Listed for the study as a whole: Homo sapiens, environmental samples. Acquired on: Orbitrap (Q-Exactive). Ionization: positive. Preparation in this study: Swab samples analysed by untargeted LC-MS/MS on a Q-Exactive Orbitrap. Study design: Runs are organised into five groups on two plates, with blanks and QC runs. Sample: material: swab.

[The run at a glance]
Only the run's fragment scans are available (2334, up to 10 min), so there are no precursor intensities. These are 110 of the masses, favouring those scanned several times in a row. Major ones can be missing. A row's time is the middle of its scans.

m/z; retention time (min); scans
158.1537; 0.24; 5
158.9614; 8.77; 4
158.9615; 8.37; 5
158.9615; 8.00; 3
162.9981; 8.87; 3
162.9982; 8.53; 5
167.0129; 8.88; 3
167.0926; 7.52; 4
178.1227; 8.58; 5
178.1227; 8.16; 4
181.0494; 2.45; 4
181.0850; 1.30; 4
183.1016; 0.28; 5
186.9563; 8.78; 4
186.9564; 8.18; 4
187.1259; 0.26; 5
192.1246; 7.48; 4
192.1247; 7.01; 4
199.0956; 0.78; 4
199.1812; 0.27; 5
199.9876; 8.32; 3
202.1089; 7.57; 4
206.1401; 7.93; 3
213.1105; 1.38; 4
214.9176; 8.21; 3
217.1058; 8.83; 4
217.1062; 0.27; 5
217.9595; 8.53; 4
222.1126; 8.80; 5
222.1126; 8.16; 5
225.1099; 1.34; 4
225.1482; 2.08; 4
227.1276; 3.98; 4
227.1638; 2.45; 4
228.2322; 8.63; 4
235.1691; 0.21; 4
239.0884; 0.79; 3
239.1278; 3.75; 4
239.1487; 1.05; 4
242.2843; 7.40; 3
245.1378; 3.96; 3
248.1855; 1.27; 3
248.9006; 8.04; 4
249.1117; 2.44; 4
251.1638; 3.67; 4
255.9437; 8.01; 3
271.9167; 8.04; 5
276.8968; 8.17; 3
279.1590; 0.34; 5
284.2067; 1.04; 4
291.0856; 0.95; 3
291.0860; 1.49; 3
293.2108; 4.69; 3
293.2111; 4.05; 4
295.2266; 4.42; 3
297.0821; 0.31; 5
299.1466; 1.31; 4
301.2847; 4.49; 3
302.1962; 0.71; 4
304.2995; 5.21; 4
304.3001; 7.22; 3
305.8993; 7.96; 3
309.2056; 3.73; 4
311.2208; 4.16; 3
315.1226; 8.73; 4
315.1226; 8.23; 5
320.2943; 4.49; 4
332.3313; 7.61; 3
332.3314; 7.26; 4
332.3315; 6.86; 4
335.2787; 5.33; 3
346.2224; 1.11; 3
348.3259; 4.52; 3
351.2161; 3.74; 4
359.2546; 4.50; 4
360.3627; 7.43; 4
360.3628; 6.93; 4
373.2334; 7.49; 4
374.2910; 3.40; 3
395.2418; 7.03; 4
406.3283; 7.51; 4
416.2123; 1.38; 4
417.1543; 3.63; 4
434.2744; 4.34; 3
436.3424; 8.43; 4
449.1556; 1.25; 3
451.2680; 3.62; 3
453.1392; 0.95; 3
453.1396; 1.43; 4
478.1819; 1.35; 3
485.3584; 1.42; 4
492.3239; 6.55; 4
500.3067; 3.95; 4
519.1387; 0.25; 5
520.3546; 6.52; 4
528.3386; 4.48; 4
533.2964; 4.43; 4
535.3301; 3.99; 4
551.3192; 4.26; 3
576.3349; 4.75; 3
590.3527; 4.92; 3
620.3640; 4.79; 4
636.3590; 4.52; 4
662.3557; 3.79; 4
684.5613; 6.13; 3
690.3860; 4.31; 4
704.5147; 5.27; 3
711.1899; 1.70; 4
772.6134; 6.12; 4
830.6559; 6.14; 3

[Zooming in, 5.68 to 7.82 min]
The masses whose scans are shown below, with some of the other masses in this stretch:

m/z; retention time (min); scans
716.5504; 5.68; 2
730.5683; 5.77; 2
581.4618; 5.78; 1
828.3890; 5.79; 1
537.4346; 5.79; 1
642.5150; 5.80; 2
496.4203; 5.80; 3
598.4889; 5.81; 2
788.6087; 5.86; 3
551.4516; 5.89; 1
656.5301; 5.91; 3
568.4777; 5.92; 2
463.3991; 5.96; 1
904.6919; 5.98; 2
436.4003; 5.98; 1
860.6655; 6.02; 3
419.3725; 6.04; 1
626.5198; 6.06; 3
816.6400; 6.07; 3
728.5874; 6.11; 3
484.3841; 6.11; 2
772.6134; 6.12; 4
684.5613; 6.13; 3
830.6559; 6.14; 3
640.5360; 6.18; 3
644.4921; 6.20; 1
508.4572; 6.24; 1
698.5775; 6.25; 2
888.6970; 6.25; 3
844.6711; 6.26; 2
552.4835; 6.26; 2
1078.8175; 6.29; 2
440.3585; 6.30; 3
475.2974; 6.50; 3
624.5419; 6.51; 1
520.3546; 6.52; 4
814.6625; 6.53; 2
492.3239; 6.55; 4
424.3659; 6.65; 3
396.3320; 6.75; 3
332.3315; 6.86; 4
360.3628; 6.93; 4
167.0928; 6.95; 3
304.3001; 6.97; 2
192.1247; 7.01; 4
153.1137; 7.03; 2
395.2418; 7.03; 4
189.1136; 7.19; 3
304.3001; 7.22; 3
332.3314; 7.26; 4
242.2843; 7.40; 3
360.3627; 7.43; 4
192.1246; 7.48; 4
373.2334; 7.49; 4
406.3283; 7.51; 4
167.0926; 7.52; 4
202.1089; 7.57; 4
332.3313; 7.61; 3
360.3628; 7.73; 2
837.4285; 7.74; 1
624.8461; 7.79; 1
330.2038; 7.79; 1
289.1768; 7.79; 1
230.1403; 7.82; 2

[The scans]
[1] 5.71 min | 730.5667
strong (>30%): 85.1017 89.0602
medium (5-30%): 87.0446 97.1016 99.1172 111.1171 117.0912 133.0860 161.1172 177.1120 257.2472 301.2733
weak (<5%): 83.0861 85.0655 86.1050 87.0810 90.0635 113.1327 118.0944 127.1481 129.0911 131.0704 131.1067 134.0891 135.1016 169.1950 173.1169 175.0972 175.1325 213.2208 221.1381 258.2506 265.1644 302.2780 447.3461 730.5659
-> [M+NH4]+ of C37H76O12; a weak lead is CCCCCCCCCCCCCCCOCCOCCOCCOCCOCCOCCOCCOCCOCCOCCOCCO or something close to it. Likely class: Organooxygen compounds.
Ranked candidates for C37H76O12 [M+NH4]+: CCCCCCCCCCCCCCCOCCOCCOCCOCCOCCOCCOCCOCCOCCOCCOCCO 41%; something else 59%
Peak assignments: 83.0861 C6H11+; 85.1017 C6H13+; 87.0446 C4H7O2+; 89.0602 C4H9O2+; 97.1016 C7H13+; 99.1172 C7H15+; 111.1171 C8H15+; 113.1327 C8H17+; 117.0912 C6H13O2+; 131.1067 C7H15O2+; 161.1172 C8H17O3+; 169.1950 C12H25+; 177.1120 C8H17O4+; 257.2472 C16H33O2+; 301.2733 C18H37O3+; 730.5659 C37H80NO12+ (precursor)

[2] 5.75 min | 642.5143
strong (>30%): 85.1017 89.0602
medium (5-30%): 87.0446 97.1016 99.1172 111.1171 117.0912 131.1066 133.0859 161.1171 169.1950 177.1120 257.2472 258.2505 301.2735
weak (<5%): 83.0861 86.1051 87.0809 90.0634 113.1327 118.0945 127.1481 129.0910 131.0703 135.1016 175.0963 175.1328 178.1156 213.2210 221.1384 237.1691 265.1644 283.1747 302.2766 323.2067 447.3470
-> C33H72NO10+; most likely C33H68O10 as [M+NH4]+. No structure assigned. Likely class: Organooxygen compounds.
Ranked candidates for C33H68O10 [M+NH4]+: CCCCCCCCCCCCOCCOCCOCCOCCOCCOCCOCCOCCOCCOC(C)C 17%; something else 83%
Peak assignments: 83.0861 C6H11+; 85.1017 C6H13+; 87.0446 C4H7O2+; 89.0602 C4H9O2+; 97.1016 C7H13+; 99.1172 C7H15+; 111.1171 C8H15+; 113.1327 C8H17+; 117.0912 C6H13O2+; 131.1066 C7H15O2+; 161.1171 C8H17O3+; 169.1950 C12H25+; 177.1120 C8H17O4+; 213.2210 C14H29O+; 257.2472 C16H33O2+; 301.2735 C18H37O3+

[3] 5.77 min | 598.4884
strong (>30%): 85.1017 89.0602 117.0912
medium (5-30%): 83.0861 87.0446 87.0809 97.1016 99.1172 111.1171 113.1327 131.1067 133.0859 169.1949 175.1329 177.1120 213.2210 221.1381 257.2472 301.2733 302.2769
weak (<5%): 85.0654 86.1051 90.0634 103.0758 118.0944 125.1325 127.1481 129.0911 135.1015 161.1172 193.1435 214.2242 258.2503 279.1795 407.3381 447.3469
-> C31H68NO9+; most likely C31H64O9 as [M+NH4]+. No structure assigned. Likely class: Organooxygen compounds.
Ranked candidates for C31H64O9 [M+NH4]+: CCCCCCCCCCCCOCCOCCOCCOCCOCCOCCOCCOCCOC(C)C 9%; CCCCCCCCCCCCOCC(C)OCC(C)OCC(C)OCCOCCOCCOCCOCCO 4%; something else 87%
Peak assignments: 83.0861 C6H11+; 85.1017 C6H13+; 87.0446 C4H7O2+; 87.0809 C5H11O+; 97.1016 C7H13+; 99.1172 C7H15+; 111.1171 C8H15+; 113.1327 C8H17+; 117.0912 C6H13O2+; 131.1067 C7H15O2+; 169.1949 C12H25+; 175.1329 C9H19O3+; 213.2210 C14H29O+; 257.2472 C16H33O2+; 301.2733 C18H37O3+

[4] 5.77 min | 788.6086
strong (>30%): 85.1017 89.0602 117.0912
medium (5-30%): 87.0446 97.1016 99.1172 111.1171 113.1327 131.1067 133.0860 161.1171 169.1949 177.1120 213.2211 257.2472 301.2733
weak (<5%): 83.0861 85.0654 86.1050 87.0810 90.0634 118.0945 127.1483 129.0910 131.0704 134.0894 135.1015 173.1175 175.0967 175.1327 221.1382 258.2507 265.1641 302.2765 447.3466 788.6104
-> [M+NH4]+ of C40H82O13; a weak lead is CCCCCCCCCCCCCCCCOCCOCCOCCOCCOCCOCCOCCOCCOCCOCCOCCOCCO or something close to it. Likely class: Organooxygen compounds.
Ranked candidates for C40H82O13 [M+NH4]+: CCCCCCCCCCCCCCCCOCCOCCOCCOCCOCCOCCOCCOCCOCCOCCOCCOCCO 38%; CCCCCCCCC(CCCCCC)COCCOCCOCCOCCOCCOCCOCCOCCOCCOCCOCCOCCO 5%; CCCCCCCCCCCCC(CC)COCCOCCOCCOCCOCCOCCOCCOCCOCCOCCOCCOCCO 4%; something else 53%
Peak assignments: 83.0861 C6H11+; 85.1017 C6H13+; 87.0446 C4H7O2+; 89.0602 C4H9O2+; 97.1016 C7H13+; 99.1172 C7H15+; 111.1171 C8H15+; 113.1327 C8H17+; 117.0912 C6H13O2+; 131.1067 C7H15O2+; 161.1171 C8H17O3+; 169.1949 C12H25+; 177.1120 C8H17O4+; 213.2211 C14H29O+; 221.1382 C10H21O5+; 257.2472 C16H33O2+; 301.2733 C18H37O3+; 788.6104 C40H86NO13+ (precursor)

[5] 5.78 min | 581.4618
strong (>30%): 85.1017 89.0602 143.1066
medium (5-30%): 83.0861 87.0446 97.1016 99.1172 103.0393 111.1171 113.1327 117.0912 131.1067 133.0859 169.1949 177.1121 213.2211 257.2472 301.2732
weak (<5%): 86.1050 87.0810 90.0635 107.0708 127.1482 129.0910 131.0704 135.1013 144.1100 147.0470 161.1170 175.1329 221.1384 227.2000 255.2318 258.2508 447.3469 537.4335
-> Elutes with scan 3, and together they fit one molecule, C31H64O9, as [M+NH4]+ there and [M+H]+ here. So this ion is probably C31H65O9+.
Peak assignments: 83.0861 C6H11+; 85.1017 C6H13+; 87.0446 C4H7O2+; 87.0810 C5H11O+; 97.1016 C7H13+; 99.1172 C7H15+; 103.0393 C4H7O3+; 111.1171 C8H15+; 113.1327 C8H17+; 117.0912 C6H13O2+; 131.1067 C7H15O2+; 143.1066 C8H15O2+; 169.1949 C12H25+; 213.2211 C14H29O+; 227.2000 C14H27O2+; 257.2472 C16H33O2+; 301.2732 C18H37O3+

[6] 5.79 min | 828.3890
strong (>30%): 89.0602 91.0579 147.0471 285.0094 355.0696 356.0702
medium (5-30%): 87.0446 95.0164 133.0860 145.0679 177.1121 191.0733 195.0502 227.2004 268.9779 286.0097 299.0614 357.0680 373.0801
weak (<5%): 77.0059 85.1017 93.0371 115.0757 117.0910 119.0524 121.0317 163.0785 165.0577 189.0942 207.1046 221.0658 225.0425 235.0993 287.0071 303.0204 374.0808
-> By mass alone: 89.0602 C4H9O2+, 87.0446 C4H7O2+. Possible markers: 89.0602 (polyethylene glycol unit). Formula: undetermined. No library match.

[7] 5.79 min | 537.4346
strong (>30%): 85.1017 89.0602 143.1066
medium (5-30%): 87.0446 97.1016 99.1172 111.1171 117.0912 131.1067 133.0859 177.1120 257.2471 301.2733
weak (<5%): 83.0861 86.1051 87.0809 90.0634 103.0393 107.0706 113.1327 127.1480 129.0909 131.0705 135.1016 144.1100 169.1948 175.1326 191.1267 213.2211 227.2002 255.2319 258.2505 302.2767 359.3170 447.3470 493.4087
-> C29H61O8+; most likely C29H60O8 as [M+H]+. No structure assigned. Likely class: Organooxygen compounds.
Ranked candidates for C29H60O8 [M+H]+: CCCCCCCCCCCCOCCOCCOCCOCCOCCOCCOCCOC(C)C 11%; CCCCCCCCCCCCOCCOCCOCCOCCOCCCCCOCCOCCO 10%; CCCCCCCCCCCCOCC(C)OCC(C)OCC(C)OCCOCCOCCOCCO 4%; something else 75%
Peak assignments: 83.0861 C6H11+; 85.1017 C6H13+; 87.0446 C4H7O2+; 97.1016 C7H13+; 99.1172 C7H15+; 111.1171 C8H15+; 117.0912 C6H13O2+; 131.1067 C7H15O2+; 143.1066 C8H15O2+; 169.1948 C12H25+; 257.2471 C16H33O2+; 301.2733 C18H37O3+

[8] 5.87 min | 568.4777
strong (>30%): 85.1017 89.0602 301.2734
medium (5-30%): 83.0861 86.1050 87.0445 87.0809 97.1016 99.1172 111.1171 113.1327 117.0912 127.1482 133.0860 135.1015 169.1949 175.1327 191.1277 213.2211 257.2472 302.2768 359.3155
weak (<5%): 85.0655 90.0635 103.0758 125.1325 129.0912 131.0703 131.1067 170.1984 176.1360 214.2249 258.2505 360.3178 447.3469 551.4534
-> [M+NH4]+ of C30H62O8; a weak lead is CCCCCCCCCCCCOCC(C)OCC(C)OCC(C)OCC(C)OCCOCCOCCO or something close to it. Likely class: Organooxygen compounds.
Peak assignments: 83.0861 C6H11+; 85.1017 C6H13+; 87.0445 C4H7O2+; 87.0809 C5H11O+; 97.1016 C7H13+; 99.1172 C7H15+; 111.1171 C8H15+; 113.1327 C8H17+; 117.0912 C6H13O2+; 125.1325 C9H17+; 127.1482 C9H19+; 135.1015 C6H15O3+; 169.1949 C12H25+; 175.1327 C9H19O3+; 191.1277 C9H19O4+; 213.2211 C14H29O+; 257.2472 C16H33O2+; 301.2734 C18H37O3+

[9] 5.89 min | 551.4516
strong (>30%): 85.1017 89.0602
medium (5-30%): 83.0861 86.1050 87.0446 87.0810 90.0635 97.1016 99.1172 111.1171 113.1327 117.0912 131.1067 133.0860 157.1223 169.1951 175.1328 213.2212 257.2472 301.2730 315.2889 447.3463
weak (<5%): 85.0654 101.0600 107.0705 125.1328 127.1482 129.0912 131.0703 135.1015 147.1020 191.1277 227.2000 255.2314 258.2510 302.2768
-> Appears at about the same time as scan 8, and together they fit one molecule, C30H62O8, as [M+NH4]+ there and [M+H]+ here. That would make the ion C30H63O8+.
Peak assignments: 83.0861 C6H11+; 85.1017 C6H13+; 87.0446 C4H7O2+; 87.0810 C5H11O+; 97.1016 C7H13+; 99.1172 C7H15+; 111.1171 C8H15+; 113.1327 C8H17+; 117.0912 C6H13O2+; 127.1482 C9H19+; 131.1067 C7H15O2+; 157.1223 C9H17O2+; 169.1951 C12H25+; 175.1328 C9H19O3+; 213.2212 C14H29O+; 257.2472 C16H33O2+; 301.2730 C18H37O3+; 315.2889 C19H39O3+

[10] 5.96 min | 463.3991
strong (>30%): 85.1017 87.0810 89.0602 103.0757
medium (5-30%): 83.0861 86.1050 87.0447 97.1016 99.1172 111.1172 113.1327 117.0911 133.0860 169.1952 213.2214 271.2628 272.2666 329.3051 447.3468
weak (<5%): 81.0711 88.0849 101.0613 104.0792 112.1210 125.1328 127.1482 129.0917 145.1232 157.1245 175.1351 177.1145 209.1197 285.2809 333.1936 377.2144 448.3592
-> C26H55O6+; most likely C26H54O6 as [M+H]+. No structure assigned. Likely class: Organooxygen compounds.
Peak assignments: 83.0861 C6H11+; 85.1017 C6H13+; 87.0447 C4H7O2+; 87.0810 C5H11O+; 97.1016 C7H13+; 99.1172 C7H15+; 103.0757 C5H11O2+; 111.1172 C8H15+; 113.1327 C8H17+; 117.0911 C6H13O2+; 125.1328 C9H17+; 127.1482 C9H19+; 169.1952 C12H25+; 213.2214 C14H29O+; 271.2628 C17H35O2+; 329.3051 C20H41O3+

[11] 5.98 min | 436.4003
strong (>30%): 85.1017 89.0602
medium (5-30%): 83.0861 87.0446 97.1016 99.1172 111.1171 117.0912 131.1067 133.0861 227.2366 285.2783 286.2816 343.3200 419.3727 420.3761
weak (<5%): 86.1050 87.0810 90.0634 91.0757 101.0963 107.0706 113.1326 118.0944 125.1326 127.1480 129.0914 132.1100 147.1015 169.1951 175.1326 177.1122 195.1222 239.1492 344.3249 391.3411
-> [M+NH4]+ of C24H50O5; a weak lead is 2-[2-[2-(2-hexadecoxyethoxy)ethoxy]ethoxy]ethanol, CCCCCCCCCCCCCCCCOCCOCCOCCOCCO or something close to it. Likely class: Organooxygen compounds.
Ranked candidates for C24H50O5 [M+NH4]+: 2-[2-[2-(2-hexadecoxyethoxy)ethoxy]ethoxy]ethanol, CCCCCCCCCCCCCCCCOCCOCCOCCOCCO 43%; CCCCCCCCCCCCOCC(C)OCC(C)OCC(C)OCC(C)O 8%; CCCCCCCCCCCCCCCOCC(C)OCCOCCOCCO (in silico) 3%; something else 46%
Peak assignments: 83.0861 C6H11+; 85.1017 C6H13+; 87.0446 C4H7O2+; 97.1016 C7H13+; 99.1172 C7H15+; 111.1171 C8H15+; 113.1326 C8H17+; 117.0912 C6H13O2+; 131.1067 C7H15O2+; 147.1015 C7H15O3+; 227.2366 C15H31O+; 343.3200 C21H43O3+; 419.3727 C24H51O5+

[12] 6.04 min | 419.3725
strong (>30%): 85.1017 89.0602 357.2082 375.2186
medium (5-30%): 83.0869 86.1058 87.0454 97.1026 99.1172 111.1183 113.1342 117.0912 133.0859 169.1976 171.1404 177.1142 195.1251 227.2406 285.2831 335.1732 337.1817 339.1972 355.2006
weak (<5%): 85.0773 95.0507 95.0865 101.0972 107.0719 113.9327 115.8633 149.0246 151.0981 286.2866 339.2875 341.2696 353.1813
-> Appears at about the same time as scan 11, and the two masses fit one molecule, C24H50O5, as [M+NH4]+ there and [M+H]+ here. So this ion is probably C24H51O5+.
Peak assignments: 85.1017 C6H13+; 99.1172 C7H15+; 117.0912 C6H13O2+

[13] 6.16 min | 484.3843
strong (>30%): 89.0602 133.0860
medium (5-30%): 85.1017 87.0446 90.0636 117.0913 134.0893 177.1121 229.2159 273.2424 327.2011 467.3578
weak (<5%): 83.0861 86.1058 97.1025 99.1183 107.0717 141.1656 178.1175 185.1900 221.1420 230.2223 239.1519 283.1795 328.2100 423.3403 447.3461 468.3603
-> [M+NH4]+ of C24H50O8; a weak lead is CCCCCCCCCCOCCOCCOCCOCCOCCOCCOCCO or something close to it. Likely class: Organooxygen compounds.
Ranked candidates for C24H50O8 [M+NH4]+: CCCCCCCCCCOCCOCCOCCOCCOCCOCCOCCO 39%; something else 61%
Peak assignments: 85.1017 C6H13+; 87.0446 C4H7O2+; 89.0602 C4H9O2+; 117.0913 C6H13O2+; 177.1121 C8H17O4+; 229.2159 C14H29O2+; 327.2011 C14H31O8+; 467.3578 C24H51O8+

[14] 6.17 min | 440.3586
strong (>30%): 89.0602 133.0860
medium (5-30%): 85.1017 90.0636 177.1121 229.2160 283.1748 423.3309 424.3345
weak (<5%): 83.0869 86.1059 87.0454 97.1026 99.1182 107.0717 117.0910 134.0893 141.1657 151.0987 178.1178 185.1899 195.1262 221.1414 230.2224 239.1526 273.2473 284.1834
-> [M+NH4]+ of C22H46O7; a weak lead is CCCCCCCCCCOCCOCCOCCOCCOCCOCCO or something close to it. Likely class: Organooxygen compounds.
Ranked candidates for C22H46O7 [M+NH4]+: CCCCCCCCCCOCCOCCOCCOCCOCCOCCO 28%; CC(C)CCCCCCCOCCOCCOCCOCCOCCOCCO 6%; something else 66%
Peak assignments: 85.1017 C6H13+; 89.0602 C4H9O2+; 177.1121 C8H17O4+; 229.2160 C14H29O2+; 283.1748 C12H27O7+; 423.3309 C22H47O7+

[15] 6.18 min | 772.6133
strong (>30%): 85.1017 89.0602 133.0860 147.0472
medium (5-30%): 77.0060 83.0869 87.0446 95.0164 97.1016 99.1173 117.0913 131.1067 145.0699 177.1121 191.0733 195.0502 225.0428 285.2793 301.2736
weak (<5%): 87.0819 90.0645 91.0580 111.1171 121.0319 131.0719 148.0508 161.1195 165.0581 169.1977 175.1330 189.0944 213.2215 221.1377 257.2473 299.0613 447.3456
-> C40H86NO12+; most likely C40H82O12 as [M+NH4]+. No structure assigned.
Ranked candidates for C40H82O12 [M+NH4]+: CCCCCCCCCCCCOCC(C)OCC(C)OCC(C)OCC(C)OCC(C)OCC(C)OCCOCCOCCOCCOCCO 10%; CCCCCCCCCCCCCOCC(C)OCC(C)OCC(C)OCC(C)OCC(C)OCCOCCOCCOCCOCCOCCO 5%; something else 85%
Peak assignments: 85.1017 C6H13+; 87.0446 C4H7O2+; 89.0602 C4H9O2+; 97.1016 C7H13+; 99.1173 C7H15+; 111.1171 C8H15+; 117.0913 C6H13O2+; 131.1067 C7H15O2+; 175.1330 C9H19O3+; 177.1121 C8H17O4+; 195.0502 C6H11O7+; 221.1377 C10H21O5+; 257.2473 C16H33O2+; 285.2793 C18H37O2+; 301.2736 C18H37O3+

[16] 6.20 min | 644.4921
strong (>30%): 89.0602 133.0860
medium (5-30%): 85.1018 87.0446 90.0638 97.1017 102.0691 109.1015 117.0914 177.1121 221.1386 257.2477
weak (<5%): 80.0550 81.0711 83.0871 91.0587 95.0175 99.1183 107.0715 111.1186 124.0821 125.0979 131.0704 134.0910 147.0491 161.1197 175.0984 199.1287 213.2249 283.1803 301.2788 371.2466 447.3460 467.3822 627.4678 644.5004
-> [M+NH4]+ of C32H66O11; a weak lead is CCCCCCCCCCCCOCCOCCOCCOCCOCCOCCOCCOCCOCCOCCO or something close to it. Likely class: Organooxygen compounds.
Peak assignments: 85.1018 C6H13+; 87.0446 C4H7O2+; 89.0602 C4H9O2+; 97.1017 C7H13+; 109.1015 C8H13+; 117.0914 C6H13O2+; 131.0704 C6H11O3+; 177.1121 C8H17O4+; 221.1386 C10H21O5+; 257.2477 C16H33O2+; 627.4678 C32H67O11+; 644.5004 C32H70NO11+ (precursor)

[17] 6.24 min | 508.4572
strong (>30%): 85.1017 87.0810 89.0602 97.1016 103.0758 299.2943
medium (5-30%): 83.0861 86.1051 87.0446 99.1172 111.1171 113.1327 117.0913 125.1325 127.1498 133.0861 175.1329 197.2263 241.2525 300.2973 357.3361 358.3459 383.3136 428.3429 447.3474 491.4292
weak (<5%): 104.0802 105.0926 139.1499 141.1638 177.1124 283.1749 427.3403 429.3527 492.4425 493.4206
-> C28H62NO6+; most likely C28H58O6 as [M+NH4]+. No structure assigned. Likely class: Organooxygen compounds.
Peak assignments: 83.0861 C6H11+; 85.1017 C6H13+; 87.0446 C4H7O2+; 87.0810 C5H11O+; 97.1016 C7H13+; 99.1172 C7H15+; 103.0758 C5H11O2+; 111.1171 C8H15+; 113.1327 C8H17+; 117.0913 C6H13O2+; 125.1325 C9H17+; 141.1638 C10H21+; 175.1329 C9H19O3+; 197.2263 C14H29+; 241.2525 C16H33O+; 491.4292 C28H59O6+

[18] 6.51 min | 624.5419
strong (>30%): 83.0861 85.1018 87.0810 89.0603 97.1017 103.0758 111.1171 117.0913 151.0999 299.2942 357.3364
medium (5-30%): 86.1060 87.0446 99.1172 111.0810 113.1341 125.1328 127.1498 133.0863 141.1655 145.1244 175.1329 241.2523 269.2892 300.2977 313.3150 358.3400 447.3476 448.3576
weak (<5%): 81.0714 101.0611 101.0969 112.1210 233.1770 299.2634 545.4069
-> Composition C34H74NO8+; not identified further. Likely class: Organooxygen compounds.
Peak assignments: 83.0861 C6H11+; 85.1018 C6H13+; 87.0446 C4H7O2+; 87.0810 C5H11O+; 97.1017 C7H13+; 99.1172 C7H15+; 101.0969 C6H13O+; 103.0758 C5H11O2+; 111.0810 C7H11O+; 111.1171 C8H15+; 117.0913 C6H13O2+; 125.1328 C9H17+; 151.0999 C9H13NO+•; 175.1329 C9H19O3+; 241.2523 C16H33O+; 299.2942 C19H39O2+

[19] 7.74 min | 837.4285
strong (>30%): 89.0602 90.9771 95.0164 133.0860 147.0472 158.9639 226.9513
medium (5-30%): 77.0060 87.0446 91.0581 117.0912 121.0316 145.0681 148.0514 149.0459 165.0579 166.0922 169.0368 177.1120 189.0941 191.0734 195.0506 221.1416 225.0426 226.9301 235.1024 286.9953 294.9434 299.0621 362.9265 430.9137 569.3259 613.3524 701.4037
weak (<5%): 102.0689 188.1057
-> By mass alone: 149.0459 C6H5N4O+, 117.0912 C6H13O2+, 89.0602 C4H9O2+, 87.0446 C4H7O2+. Possible markers: 89.0602 (polyethylene glycol unit). Formula: undetermined. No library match.

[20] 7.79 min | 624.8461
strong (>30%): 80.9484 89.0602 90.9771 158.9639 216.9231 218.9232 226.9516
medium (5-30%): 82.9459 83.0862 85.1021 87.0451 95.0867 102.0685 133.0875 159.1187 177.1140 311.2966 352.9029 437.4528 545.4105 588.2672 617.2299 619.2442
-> Likely inorganic or metal-containing ion. This scan alone may not settle the call.

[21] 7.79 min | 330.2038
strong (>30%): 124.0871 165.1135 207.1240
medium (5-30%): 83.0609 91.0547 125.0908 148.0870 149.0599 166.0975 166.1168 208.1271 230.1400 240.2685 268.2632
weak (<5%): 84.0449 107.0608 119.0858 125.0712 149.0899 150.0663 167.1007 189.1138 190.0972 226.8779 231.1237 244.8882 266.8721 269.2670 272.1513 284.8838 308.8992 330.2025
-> By mass alone: 166.0975 C8H12N3O+, 124.0871 C6H10N3+, 91.0547 C7H7+, 83.0609 C4H7N2+. Possible markers: 91.0547 (benzyl or tropylium). Formula: undetermined. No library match.

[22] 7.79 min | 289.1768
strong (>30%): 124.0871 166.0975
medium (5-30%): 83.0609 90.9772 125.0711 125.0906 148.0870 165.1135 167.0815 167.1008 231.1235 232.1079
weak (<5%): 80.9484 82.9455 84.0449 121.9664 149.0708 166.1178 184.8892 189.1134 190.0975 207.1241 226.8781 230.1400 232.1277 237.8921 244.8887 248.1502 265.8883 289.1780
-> Best ion formula, uncertain: C14H21N6O+. Another ion of the same compound would help confirm this.
Peak assignments: 83.0609 C4H7N2+; 124.0871 C6H10N3+; 125.0711 C6H9N2O+; 148.0870 C8H10N3+; 165.1135 C8H13N4+; 166.0975 C8H12N3O+; 231.1235 C12H15N4O+; 289.1780 C14H21N6O+ (precursor)

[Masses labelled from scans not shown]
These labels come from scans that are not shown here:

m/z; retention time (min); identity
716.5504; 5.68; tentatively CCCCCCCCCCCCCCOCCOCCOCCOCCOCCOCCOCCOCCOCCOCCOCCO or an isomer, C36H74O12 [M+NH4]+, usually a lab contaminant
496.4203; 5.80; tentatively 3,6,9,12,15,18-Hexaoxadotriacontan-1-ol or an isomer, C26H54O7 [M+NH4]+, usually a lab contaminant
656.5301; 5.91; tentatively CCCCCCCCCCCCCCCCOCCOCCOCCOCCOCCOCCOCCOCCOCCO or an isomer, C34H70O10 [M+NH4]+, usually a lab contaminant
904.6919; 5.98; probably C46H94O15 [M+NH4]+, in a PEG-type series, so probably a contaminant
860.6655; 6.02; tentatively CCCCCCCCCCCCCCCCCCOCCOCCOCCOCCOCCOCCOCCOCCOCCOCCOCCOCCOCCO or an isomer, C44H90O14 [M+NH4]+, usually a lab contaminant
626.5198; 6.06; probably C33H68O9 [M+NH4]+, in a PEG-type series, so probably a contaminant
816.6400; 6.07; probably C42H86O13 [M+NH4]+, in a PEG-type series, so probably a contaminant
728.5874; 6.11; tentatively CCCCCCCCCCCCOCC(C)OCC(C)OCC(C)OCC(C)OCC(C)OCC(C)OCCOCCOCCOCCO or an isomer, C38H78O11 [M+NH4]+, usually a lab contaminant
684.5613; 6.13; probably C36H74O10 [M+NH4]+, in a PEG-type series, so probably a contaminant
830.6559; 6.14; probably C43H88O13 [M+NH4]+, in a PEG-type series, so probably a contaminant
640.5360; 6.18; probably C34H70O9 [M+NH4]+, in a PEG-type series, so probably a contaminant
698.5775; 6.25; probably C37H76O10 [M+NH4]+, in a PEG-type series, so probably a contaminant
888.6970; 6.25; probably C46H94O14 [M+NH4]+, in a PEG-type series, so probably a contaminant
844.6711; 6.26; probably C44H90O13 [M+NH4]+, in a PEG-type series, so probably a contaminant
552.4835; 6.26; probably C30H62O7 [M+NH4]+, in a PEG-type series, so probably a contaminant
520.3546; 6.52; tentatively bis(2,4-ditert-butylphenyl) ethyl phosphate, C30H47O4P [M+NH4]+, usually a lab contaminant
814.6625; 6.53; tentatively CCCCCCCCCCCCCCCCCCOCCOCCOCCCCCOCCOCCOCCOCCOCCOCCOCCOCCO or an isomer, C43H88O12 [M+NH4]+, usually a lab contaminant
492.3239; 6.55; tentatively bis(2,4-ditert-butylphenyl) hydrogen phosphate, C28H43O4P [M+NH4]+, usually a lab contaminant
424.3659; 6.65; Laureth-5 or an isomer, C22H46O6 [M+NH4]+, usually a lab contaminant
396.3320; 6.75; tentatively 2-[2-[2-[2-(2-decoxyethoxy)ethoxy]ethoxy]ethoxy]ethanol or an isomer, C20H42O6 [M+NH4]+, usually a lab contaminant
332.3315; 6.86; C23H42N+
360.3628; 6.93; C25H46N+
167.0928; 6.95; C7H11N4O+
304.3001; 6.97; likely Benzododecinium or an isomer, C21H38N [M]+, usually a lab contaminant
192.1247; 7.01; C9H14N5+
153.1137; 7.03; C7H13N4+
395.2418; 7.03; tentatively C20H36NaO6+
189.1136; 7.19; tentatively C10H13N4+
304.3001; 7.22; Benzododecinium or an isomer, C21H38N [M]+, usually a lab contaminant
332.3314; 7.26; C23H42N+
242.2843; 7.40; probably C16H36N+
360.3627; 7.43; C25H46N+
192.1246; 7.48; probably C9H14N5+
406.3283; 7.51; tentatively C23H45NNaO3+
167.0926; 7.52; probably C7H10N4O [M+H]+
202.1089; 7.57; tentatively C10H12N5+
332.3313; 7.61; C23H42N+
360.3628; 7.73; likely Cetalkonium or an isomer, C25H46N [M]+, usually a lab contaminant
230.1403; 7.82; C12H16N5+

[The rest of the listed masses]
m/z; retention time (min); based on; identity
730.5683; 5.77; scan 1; tentatively CCCCCCCCCCCCCCCOCCOCCOCCOCCOCCOCCOCCOCCOCCOCCOCCO or an isomer, C37H76O12 [M+NH4]+, usually a lab contaminant
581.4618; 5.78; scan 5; probably C31H64O9 [M+H]+, in a PEG-type series, so probably a contaminant
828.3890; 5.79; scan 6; unlabelled
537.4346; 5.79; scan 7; probably C29H60O8 [M+H]+, in a PEG-type series, so probably a contaminant
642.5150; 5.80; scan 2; probably C33H68O10 [M+NH4]+, in a PEG-type series, so probably a contaminant
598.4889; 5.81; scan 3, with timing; probably [M+NH4]+ of the molecule that gives 581.4618 (C31H64O9), in a PEG-type series, so probably a contaminant
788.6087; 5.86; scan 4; tentatively CCCCCCCCCCCCCCCCOCCOCCOCCOCCOCCOCCOCCOCCOCCOCCOCCOCCO or an isomer, C40H82O13 [M+NH4]+, usually a lab contaminant
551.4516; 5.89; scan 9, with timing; probably [M+H]+ of the molecule that gives 568.4777 (C30H62O8), usually a lab contaminant
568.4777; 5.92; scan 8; tentatively CCCCCCCCCCCCOCC(C)OCC(C)OCC(C)OCC(C)OCCOCCOCCO or an isomer, C30H62O8 [M+NH4]+, usually a lab contaminant
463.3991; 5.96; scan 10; probably C26H54O6 [M+H]+
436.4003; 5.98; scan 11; tentatively 2-[2-[2-(2-hexadecoxyethoxy)ethoxy]ethoxy]ethanol or an isomer, C24H50O5 [M+NH4]+, usually a lab contaminant
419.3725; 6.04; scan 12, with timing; probably [M+H]+ of the molecule that gives 436.4003 (C24H50O5), usually a lab contaminant
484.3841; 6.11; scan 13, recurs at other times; tentatively CCCCCCCCCCOCCOCCOCCOCCOCCOCCOCCO or an isomer, C24H50O8 [M+NH4]+, usually a lab contaminant (perhaps background, or a peak's tail)
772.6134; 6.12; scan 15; probably C40H82O12 [M+NH4]+, in a PEG-type series, so probably a contaminant
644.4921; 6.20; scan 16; tentatively CCCCCCCCCCCCOCCOCCOCCOCCOCCOCCOCCOCCOCCOCCO or an isomer, C32H66O11 [M+NH4]+, usually a lab contaminant
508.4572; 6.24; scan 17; probably C28H58O6 [M+NH4]+, in a PEG-type series, so probably a contaminant
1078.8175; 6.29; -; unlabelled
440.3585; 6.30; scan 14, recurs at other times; tentatively CCCCCCCCCCOCCOCCOCCOCCOCCOCCO or an isomer, C22H46O7 [M+NH4]+, usually a lab contaminant (perhaps background, or a peak's tail)
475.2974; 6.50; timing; probably [M+H]+ of the molecule that gives 492.3239 (C28H43O4P), usually a lab contaminant
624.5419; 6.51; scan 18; C34H74NO8+, in a PEG-type series, so probably a contaminant
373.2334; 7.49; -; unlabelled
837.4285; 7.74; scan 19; unlabelled
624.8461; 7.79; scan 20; probably an inorganic or metal-containing ion
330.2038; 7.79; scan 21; unlabelled
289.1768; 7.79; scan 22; tentatively C14H21N6O+

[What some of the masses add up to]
- At 5.78 min, 2 masses probably come from one molecule, C31H64O9, in a PEG-type series, so probably a contaminant: 581.4618 [M+H]+ and 598.4889 [M+NH4]+.
- At 5.92 min, 2 masses probably come from one molecule, tentatively CCCCCCCCCCCCOCC(C)OCC(C)OCC(C)OCC(C)OCCOCCOCCO or an isomer (C30H62O8), usually a lab contaminant: 568.4777 [M+NH4]+ and 551.4516 [M+H]+.
- At 5.98 min, 2 masses probably come from one molecule, tentatively 2-[2-[2-(2-hexadecoxyethoxy)ethoxy]ethoxy]ethanol or an isomer (C24H50O5), usually a lab contaminant: 436.4003 [M+NH4]+ and 419.3725 [M+H]+.
- At 6.55 min, 2 masses probably come from one molecule, tentatively bis(2,4-ditert-butylphenyl) hydrogen phosphate (C28H43O4P), usually a lab contaminant: 492.3239 [M+NH4]+ and 475.2974 [M+H]+.